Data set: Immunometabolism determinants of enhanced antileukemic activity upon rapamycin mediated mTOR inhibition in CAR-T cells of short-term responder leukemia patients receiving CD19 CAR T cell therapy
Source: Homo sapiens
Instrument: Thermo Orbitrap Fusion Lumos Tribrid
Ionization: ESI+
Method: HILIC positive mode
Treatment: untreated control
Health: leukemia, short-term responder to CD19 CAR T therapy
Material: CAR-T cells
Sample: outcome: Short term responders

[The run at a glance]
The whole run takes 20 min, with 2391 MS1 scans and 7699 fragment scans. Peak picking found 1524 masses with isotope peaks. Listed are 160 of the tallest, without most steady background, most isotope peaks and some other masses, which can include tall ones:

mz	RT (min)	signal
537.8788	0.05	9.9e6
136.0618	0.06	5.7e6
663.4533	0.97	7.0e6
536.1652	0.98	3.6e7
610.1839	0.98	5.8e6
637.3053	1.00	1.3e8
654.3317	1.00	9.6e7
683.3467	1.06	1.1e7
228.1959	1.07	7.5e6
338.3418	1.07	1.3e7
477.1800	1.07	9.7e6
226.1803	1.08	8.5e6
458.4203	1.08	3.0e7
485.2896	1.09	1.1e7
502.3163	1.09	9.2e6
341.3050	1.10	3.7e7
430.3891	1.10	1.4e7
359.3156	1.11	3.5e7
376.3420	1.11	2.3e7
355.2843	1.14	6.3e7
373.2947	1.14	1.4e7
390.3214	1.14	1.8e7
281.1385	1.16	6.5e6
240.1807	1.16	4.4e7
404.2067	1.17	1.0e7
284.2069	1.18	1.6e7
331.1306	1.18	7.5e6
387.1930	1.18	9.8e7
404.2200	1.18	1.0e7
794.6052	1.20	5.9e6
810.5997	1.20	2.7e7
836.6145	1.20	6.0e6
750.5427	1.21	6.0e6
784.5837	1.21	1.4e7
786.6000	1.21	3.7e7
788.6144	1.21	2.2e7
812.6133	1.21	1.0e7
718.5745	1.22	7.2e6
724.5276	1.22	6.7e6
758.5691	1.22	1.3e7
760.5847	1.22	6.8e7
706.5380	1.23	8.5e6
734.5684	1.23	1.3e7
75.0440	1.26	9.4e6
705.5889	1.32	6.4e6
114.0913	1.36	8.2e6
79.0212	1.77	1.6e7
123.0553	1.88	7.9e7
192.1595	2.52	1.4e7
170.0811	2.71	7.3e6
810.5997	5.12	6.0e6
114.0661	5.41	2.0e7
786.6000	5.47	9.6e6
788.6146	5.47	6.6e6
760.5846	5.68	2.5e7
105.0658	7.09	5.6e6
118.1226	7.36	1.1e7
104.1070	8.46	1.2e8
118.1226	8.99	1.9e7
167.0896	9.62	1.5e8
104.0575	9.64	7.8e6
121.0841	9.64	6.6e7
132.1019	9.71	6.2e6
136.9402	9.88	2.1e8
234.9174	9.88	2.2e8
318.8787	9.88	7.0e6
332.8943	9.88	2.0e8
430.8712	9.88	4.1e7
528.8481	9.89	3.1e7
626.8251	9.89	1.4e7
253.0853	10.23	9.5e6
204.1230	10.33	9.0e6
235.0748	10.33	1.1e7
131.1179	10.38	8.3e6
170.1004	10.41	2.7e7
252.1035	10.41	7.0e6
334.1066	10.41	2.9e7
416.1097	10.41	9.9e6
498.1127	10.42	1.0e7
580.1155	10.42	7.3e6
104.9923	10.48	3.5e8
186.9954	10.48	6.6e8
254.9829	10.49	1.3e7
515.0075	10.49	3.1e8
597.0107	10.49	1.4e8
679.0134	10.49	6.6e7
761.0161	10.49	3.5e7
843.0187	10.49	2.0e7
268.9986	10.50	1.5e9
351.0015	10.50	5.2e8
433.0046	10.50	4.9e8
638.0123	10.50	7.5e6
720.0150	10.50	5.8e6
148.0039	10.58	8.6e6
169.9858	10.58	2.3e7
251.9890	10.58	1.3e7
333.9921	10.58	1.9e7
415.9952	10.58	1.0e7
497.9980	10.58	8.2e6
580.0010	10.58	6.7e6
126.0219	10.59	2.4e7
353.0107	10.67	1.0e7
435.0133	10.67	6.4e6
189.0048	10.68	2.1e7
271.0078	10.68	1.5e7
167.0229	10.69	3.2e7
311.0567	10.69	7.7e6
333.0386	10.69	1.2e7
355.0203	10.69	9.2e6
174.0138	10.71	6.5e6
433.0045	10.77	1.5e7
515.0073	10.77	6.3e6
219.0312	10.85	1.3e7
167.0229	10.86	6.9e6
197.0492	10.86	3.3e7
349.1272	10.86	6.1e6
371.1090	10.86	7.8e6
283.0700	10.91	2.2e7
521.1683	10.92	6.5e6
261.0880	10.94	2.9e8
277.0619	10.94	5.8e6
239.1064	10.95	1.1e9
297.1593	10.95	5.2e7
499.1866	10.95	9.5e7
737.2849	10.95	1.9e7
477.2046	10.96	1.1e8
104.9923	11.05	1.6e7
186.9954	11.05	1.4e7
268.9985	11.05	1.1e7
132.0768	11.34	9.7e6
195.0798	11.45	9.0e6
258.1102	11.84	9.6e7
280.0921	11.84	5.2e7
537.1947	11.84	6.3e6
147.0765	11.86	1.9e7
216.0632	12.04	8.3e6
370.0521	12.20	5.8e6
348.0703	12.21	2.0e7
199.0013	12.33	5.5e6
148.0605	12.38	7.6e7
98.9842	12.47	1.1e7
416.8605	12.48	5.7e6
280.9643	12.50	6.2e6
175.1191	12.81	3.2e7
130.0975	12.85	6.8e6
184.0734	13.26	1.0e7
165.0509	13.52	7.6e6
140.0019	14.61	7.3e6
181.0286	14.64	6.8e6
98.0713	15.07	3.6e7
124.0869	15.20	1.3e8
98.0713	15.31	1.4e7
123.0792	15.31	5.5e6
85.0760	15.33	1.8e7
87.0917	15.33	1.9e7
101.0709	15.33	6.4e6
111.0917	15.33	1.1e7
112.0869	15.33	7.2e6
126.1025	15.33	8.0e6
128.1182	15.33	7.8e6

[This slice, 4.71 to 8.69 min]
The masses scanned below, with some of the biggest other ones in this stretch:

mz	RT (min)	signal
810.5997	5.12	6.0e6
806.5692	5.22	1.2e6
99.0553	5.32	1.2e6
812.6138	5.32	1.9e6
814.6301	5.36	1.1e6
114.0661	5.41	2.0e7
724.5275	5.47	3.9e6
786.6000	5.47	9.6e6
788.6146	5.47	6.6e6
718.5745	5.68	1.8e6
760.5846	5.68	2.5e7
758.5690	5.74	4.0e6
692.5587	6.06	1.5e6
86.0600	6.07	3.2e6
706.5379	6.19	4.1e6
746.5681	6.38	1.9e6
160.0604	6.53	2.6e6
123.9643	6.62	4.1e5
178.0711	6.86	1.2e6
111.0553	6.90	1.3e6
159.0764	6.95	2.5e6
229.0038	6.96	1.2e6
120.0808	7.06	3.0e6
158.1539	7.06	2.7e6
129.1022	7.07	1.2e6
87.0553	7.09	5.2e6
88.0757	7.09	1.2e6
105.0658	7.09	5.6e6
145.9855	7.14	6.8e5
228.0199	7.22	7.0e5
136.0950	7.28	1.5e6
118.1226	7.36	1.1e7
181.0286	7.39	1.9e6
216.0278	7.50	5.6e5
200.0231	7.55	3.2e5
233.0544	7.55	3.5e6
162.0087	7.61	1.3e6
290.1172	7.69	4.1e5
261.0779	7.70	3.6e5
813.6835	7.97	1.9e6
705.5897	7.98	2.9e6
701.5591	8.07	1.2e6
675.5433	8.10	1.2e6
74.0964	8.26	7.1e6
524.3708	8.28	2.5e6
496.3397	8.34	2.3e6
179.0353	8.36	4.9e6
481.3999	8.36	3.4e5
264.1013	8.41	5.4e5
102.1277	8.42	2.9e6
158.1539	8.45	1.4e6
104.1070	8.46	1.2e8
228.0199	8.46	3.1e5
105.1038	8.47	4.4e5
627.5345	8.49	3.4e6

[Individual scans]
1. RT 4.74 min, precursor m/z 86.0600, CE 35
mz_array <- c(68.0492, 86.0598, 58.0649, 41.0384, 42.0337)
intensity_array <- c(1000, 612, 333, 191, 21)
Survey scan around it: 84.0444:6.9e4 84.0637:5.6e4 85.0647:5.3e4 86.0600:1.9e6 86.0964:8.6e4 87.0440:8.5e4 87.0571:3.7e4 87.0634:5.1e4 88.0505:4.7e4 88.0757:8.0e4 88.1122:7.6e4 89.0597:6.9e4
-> Ion C4H8NO+, likely [M+H]+ of C4H7NO; structure open. (p = 0.91).
Assigned peaks: m/z 41.0384 C3H5+ (CH3NO lost); m/z 58.0649 C3H8N+ (CO lost); m/z 68.0492 C4H6N+ (H2O lost); m/z 86.0598 C4H8NO+ precursor

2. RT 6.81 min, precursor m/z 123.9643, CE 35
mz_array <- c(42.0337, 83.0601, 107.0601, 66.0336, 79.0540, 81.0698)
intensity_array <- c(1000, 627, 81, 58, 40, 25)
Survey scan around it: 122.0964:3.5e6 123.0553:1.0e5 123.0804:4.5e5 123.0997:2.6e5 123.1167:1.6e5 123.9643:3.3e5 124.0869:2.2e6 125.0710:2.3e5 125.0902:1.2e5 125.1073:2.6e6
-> Unassigned. The spectrum may be mixed.

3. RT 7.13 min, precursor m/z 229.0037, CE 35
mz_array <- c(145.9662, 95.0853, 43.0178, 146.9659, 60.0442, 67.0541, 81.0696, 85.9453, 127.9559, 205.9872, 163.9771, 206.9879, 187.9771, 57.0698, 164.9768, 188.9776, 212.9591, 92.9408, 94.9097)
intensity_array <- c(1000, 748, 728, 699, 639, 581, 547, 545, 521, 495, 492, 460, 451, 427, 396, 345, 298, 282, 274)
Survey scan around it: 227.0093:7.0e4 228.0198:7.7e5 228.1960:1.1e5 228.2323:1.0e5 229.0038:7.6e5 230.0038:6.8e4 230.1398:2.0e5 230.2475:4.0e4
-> Reads as inorganic or metal-containing ion. (p = 0.65)

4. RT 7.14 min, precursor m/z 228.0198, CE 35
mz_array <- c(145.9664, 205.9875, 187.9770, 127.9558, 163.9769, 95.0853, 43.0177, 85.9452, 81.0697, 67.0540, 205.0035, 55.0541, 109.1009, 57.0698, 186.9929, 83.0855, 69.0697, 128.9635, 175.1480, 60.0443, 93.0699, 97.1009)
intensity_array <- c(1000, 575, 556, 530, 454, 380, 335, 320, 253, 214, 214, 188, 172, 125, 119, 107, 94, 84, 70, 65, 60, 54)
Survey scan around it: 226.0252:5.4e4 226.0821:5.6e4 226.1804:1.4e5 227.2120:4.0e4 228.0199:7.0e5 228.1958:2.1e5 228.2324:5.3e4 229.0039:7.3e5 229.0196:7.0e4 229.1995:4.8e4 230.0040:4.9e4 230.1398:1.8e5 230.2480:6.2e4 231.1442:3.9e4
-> No annotation.

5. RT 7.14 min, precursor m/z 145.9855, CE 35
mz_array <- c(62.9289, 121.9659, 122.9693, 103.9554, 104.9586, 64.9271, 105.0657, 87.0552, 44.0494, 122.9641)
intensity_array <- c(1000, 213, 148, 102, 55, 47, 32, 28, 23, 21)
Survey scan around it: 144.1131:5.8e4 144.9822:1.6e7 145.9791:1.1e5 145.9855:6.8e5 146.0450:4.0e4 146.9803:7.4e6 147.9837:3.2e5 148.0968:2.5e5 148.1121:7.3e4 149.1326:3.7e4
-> Reads as inorganic or metal-containing ion. (p = 0.80)

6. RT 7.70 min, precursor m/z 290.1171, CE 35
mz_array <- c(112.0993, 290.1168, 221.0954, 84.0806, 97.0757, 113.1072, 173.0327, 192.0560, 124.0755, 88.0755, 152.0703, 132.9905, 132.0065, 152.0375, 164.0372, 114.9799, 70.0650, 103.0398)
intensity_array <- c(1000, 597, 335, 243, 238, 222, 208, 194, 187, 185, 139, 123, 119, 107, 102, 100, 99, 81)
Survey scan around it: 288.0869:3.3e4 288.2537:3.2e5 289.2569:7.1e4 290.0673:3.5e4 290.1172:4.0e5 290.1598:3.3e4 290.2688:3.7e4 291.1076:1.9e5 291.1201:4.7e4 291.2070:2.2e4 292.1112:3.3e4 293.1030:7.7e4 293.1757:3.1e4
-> Candidate ion formulas, none certain: C11H20N3O4S+ 0.88. If right, neutral C11H19N3O4S, [M+H]+. Under C11H20N3O4S+: assigned product ions: 221.0954 C8H17N2O3S+, 164.0372 C5H10NO3S+, 152.0703 C8H10NO2+, 152.0375 C4H10NO3S+, 124.0755 C7H10NO+, 113.1072 C6H13N2+, 97.0757 C5H9N2+, 88.0755 C4H10NO+, 84.0806 C5H10N+, 70.0650 C4H8N+.

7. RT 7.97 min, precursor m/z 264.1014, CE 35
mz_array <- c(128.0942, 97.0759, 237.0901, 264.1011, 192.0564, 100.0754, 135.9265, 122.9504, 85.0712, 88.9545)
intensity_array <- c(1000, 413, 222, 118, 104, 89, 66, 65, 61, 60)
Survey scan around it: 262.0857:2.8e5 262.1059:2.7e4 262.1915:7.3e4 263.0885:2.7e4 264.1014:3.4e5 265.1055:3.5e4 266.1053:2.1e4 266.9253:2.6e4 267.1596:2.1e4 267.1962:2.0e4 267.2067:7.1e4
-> Candidate ion formulas, none certain: C9H18N3O4S+ 0.83. If right, neutral C9H17N3O4S, [M+H]+. Under C9H18N3O4S+: fragments: 237.0901 C8H17N2O4S+, 100.0754 C5H10NO+, 97.0759 C5H9N2+. Neutral losses: HCN to 237.0901.

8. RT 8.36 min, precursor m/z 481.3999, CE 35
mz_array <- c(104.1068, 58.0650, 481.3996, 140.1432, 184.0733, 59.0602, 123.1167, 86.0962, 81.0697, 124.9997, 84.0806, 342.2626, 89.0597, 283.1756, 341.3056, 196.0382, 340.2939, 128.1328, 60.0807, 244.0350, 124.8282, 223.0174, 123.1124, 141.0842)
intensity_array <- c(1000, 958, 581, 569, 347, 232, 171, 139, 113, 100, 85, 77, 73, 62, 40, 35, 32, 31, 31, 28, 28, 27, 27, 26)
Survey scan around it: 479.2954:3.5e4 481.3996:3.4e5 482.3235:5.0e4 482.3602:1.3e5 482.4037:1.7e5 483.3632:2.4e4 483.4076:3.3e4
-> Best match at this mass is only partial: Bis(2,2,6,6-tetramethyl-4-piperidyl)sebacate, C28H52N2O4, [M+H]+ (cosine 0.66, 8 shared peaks). Candidate ion formulas, none certain: C28H53N2O4+ 0.59. Under C28H53N2O4+: fragments: 342.2626 C19H36NO4+, 140.1432 C9H18N+, 123.1167 C9H15+, 104.1068 C5H14NO+, 86.0962 C5H12N+, 84.0806 C5H10N+, 81.0697 C6H9+, 59.0602 C2H7N2+, 58.0650 C3H8N+.

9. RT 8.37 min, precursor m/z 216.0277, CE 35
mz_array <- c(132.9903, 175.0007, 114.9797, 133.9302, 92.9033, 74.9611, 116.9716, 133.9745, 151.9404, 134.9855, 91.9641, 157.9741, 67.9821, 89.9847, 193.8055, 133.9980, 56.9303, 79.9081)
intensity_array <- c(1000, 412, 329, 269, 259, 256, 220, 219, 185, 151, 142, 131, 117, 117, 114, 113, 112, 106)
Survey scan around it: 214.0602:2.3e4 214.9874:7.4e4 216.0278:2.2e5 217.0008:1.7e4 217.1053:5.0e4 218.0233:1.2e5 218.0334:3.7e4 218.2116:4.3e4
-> Reads as inorganic or metal-containing ion. (p = 0.80)

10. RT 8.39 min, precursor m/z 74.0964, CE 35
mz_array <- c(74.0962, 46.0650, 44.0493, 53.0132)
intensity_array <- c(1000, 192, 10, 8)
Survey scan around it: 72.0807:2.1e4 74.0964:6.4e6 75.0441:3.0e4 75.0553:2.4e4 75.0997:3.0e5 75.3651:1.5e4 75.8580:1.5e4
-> The ion is C4H12N+. Possibly formed in the source. (p = 1.00).
Assigned peaks: m/z 44.0493 C2H6N+ (C2H6 lost); m/z 46.0650 C2H8N+ (C2H4 lost); m/z 74.0962 C4H12N+ precursor

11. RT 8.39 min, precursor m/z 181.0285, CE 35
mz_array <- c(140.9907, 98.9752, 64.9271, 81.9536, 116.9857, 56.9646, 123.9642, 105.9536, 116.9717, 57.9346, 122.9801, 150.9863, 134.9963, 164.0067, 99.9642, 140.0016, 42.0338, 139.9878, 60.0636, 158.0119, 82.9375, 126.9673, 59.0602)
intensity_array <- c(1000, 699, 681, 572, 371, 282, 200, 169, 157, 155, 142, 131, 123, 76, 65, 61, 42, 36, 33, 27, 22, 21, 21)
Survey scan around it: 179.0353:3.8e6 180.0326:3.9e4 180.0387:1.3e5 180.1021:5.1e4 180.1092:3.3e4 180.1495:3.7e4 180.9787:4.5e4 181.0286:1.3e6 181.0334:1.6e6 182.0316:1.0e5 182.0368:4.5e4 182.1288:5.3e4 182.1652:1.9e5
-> Reads as inorganic or metal-containing ion. (p = 0.80) The spectrum may be mixed.

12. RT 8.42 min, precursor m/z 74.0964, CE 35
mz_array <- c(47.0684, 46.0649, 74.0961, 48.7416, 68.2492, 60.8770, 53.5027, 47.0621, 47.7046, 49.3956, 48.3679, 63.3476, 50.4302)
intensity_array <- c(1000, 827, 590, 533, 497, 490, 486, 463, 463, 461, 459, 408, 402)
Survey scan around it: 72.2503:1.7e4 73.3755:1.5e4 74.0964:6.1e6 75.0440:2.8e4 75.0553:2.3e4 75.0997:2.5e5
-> The ion is C4H12N+. Possibly formed in the source. Much of the strong signal is not assigned to this ion.

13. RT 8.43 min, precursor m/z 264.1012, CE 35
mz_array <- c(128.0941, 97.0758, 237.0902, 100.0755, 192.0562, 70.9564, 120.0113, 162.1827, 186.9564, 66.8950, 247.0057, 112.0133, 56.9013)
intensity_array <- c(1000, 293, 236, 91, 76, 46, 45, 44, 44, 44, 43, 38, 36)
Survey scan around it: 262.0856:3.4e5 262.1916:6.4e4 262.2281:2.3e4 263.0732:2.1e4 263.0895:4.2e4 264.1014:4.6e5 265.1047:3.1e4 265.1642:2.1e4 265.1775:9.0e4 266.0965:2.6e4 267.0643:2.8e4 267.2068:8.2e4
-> Candidate ion formulas, none certain: C9H18N3O4S+ 0.77. If right, neutral C9H17N3O4S, [M+H]+. Under C9H18N3O4S+: assigned ions: 237.0902 C8H17N2O4S+, 120.0113 C3H6NO2S+, 100.0755 C5H10NO+, 97.0758 C5H9N2+. Neutral losses: HCN to 237.0902.

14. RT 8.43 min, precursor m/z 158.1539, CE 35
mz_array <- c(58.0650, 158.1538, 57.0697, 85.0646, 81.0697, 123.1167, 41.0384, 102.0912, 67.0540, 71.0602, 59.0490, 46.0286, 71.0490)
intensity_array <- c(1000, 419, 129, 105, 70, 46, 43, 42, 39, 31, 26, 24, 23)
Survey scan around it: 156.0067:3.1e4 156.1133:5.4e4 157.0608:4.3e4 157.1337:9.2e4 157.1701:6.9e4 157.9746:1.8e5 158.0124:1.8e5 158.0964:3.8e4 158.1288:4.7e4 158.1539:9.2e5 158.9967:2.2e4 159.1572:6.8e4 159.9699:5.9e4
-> Tentatively 2,2,6,6-Tetramethyl-4-piperidinol, CC1(C)CC(O)CC(C)(C)N1 or a related isomer (C9H19NO, [M+H]+). (p = 0.52).
Assigned peaks: m/z 41.0384 C3H5+ (C6H15NO lost); m/z 57.0697 C4H9+ (C5H11NO lost); m/z 58.0650 C3H8N+ (C6H12O lost); m/z 81.0697 C6H9+; m/z 85.0646 C5H9O+ (C4H11N lost); m/z 102.0912 C5H12NO+ (C4H8 lost); m/z 123.1167 C9H15+ (H2O + NH3 lost); m/z 158.1538 C9H20NO+ precursor
Candidates for C9H19NO [M+H]+, with the chance of each: 2,2,6,6-Tetramethyl-4-piperidinol, CC1(C)CC(O)CC(C)(C)N1: 0.44; other: 0.56

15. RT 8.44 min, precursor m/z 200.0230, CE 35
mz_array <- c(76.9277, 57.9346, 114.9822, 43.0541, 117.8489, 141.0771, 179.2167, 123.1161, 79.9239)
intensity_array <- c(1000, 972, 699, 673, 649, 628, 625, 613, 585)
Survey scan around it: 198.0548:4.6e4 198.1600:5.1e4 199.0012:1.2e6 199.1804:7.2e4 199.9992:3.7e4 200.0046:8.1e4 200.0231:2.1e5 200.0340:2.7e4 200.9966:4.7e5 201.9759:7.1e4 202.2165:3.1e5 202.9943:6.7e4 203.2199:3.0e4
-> Reads as inorganic or metal-containing ion. A better scan would help confirm this. (p = 0.78)

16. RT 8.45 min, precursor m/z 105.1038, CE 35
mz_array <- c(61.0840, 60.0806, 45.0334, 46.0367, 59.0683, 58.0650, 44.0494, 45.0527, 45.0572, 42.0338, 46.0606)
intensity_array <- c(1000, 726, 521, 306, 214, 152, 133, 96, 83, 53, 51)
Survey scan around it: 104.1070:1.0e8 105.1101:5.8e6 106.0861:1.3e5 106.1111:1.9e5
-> Fragments with one fitting formula: 60.0806 C3H10N+, 58.0650 C3H8N+, 45.0334 C2H5O+, 44.0494 C2H6N+. The spectrum may be mixed.

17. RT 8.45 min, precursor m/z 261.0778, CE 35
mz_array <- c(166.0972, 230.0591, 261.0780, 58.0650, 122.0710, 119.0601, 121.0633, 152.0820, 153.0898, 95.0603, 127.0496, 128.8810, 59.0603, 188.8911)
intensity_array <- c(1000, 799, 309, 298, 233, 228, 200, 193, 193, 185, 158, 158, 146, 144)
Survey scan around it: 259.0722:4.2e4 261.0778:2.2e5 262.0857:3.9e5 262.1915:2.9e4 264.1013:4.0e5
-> Fragments with one fitting formula: 122.0710 C6H8N3+, 119.0601 C7H7N2+, 95.0603 C5H7N2+, 59.0603 C2H7N2+, 58.0650 C3H8N+.

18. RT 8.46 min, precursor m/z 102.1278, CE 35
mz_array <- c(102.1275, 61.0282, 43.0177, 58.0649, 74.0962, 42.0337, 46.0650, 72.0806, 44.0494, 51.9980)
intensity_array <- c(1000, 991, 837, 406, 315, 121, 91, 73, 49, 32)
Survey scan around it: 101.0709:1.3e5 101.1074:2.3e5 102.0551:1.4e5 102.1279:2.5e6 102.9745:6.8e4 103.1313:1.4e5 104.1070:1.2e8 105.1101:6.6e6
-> The ion is C6H16N+.

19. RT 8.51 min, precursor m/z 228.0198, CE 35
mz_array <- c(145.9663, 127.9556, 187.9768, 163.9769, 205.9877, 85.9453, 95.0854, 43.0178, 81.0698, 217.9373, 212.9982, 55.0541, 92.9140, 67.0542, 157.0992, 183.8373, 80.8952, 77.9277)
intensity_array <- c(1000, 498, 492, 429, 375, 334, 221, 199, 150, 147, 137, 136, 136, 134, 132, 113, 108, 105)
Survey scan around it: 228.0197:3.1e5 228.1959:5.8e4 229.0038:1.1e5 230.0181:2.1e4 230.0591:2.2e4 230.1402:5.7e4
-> Reads as inorganic or metal-containing ion. A better scan would help confirm this. (p = 0.78)

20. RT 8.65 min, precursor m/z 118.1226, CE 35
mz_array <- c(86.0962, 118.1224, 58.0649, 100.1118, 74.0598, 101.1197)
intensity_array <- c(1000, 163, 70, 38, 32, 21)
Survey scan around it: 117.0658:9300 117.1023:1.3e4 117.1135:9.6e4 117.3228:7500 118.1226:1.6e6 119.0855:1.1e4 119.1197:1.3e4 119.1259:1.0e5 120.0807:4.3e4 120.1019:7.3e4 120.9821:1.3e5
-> The ion is C6H16NO+. (p = 1.00).
Assigned peaks: m/z 58.0649 C3H8N+ (C3H8O lost); m/z 86.0962 C5H12N+ (CH4O lost); m/z 118.1224 C6H16NO+ precursor

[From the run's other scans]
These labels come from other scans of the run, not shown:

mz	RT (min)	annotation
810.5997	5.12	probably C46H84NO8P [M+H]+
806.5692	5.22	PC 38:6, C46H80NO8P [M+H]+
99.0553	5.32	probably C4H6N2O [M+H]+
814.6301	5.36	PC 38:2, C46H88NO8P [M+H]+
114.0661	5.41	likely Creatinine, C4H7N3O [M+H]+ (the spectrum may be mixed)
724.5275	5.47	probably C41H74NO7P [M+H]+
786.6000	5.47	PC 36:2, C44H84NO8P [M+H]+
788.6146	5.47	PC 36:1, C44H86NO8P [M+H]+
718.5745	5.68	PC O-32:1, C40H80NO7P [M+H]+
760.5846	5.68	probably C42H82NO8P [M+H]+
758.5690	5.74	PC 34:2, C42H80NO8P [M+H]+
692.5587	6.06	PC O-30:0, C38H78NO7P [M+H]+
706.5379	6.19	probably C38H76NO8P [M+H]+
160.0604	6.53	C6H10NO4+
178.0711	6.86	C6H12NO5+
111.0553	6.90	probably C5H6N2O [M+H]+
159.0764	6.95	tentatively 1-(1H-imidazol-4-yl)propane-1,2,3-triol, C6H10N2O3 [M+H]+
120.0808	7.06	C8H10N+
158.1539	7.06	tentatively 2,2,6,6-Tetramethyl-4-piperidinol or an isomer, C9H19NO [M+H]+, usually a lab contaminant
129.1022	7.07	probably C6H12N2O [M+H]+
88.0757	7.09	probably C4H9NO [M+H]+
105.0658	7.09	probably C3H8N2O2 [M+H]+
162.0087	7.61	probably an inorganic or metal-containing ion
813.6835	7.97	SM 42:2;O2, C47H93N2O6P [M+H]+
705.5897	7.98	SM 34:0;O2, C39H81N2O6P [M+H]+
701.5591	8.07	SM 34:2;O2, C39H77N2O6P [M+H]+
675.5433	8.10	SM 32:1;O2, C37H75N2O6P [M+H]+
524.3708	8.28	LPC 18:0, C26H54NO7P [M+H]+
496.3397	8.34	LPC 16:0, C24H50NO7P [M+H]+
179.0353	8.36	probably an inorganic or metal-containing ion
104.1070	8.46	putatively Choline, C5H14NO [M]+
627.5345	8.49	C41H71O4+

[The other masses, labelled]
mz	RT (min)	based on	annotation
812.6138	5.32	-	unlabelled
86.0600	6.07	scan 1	probably C4H7NO [M+H]+
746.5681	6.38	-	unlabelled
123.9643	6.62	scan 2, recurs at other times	unlabelled (perhaps background, or a peak's tail)
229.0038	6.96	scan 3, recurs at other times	probably an inorganic or metal-containing ion (perhaps background, or a peak's tail)
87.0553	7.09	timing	probably [M+H-H2O]+ of the molecule that gives 105.0658 (C3H8N2O2)
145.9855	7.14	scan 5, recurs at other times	probably an inorganic or metal-containing ion (perhaps background, or a peak's tail)
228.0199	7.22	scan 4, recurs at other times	unlabelled (perhaps background, or a peak's tail)
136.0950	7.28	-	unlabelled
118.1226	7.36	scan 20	C6H16NO+
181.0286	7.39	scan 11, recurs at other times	probably an inorganic or metal-containing ion (perhaps background, or a peak's tail)
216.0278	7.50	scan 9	probably an inorganic or metal-containing ion
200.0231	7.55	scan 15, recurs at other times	probably an inorganic or metal-containing ion (perhaps background, or a peak's tail)
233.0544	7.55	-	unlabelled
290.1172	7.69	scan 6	unlabelled
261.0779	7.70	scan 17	unlabelled
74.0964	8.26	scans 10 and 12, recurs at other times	C4H12N+ (perhaps background, or a peak's tail)
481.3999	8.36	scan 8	unlabelled
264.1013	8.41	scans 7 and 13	unlabelled
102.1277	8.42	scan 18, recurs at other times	probably C6H16N+ (perhaps background, or a peak's tail)
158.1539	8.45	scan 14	tentatively 2,2,6,6-Tetramethyl-4-piperidinol or an isomer, C9H19NO [M+H]+, usually a lab contaminant
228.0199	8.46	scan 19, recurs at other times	probably an inorganic or metal-containing ion (perhaps background, or a peak's tail)
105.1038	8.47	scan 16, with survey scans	probably an isotope peak of 104.1070

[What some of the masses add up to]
- At 7.09 min, 2 masses probably come from one molecule, C3H8N2O2: 105.0658 [M+H]+ and 87.0553 [M+H-H2O]+.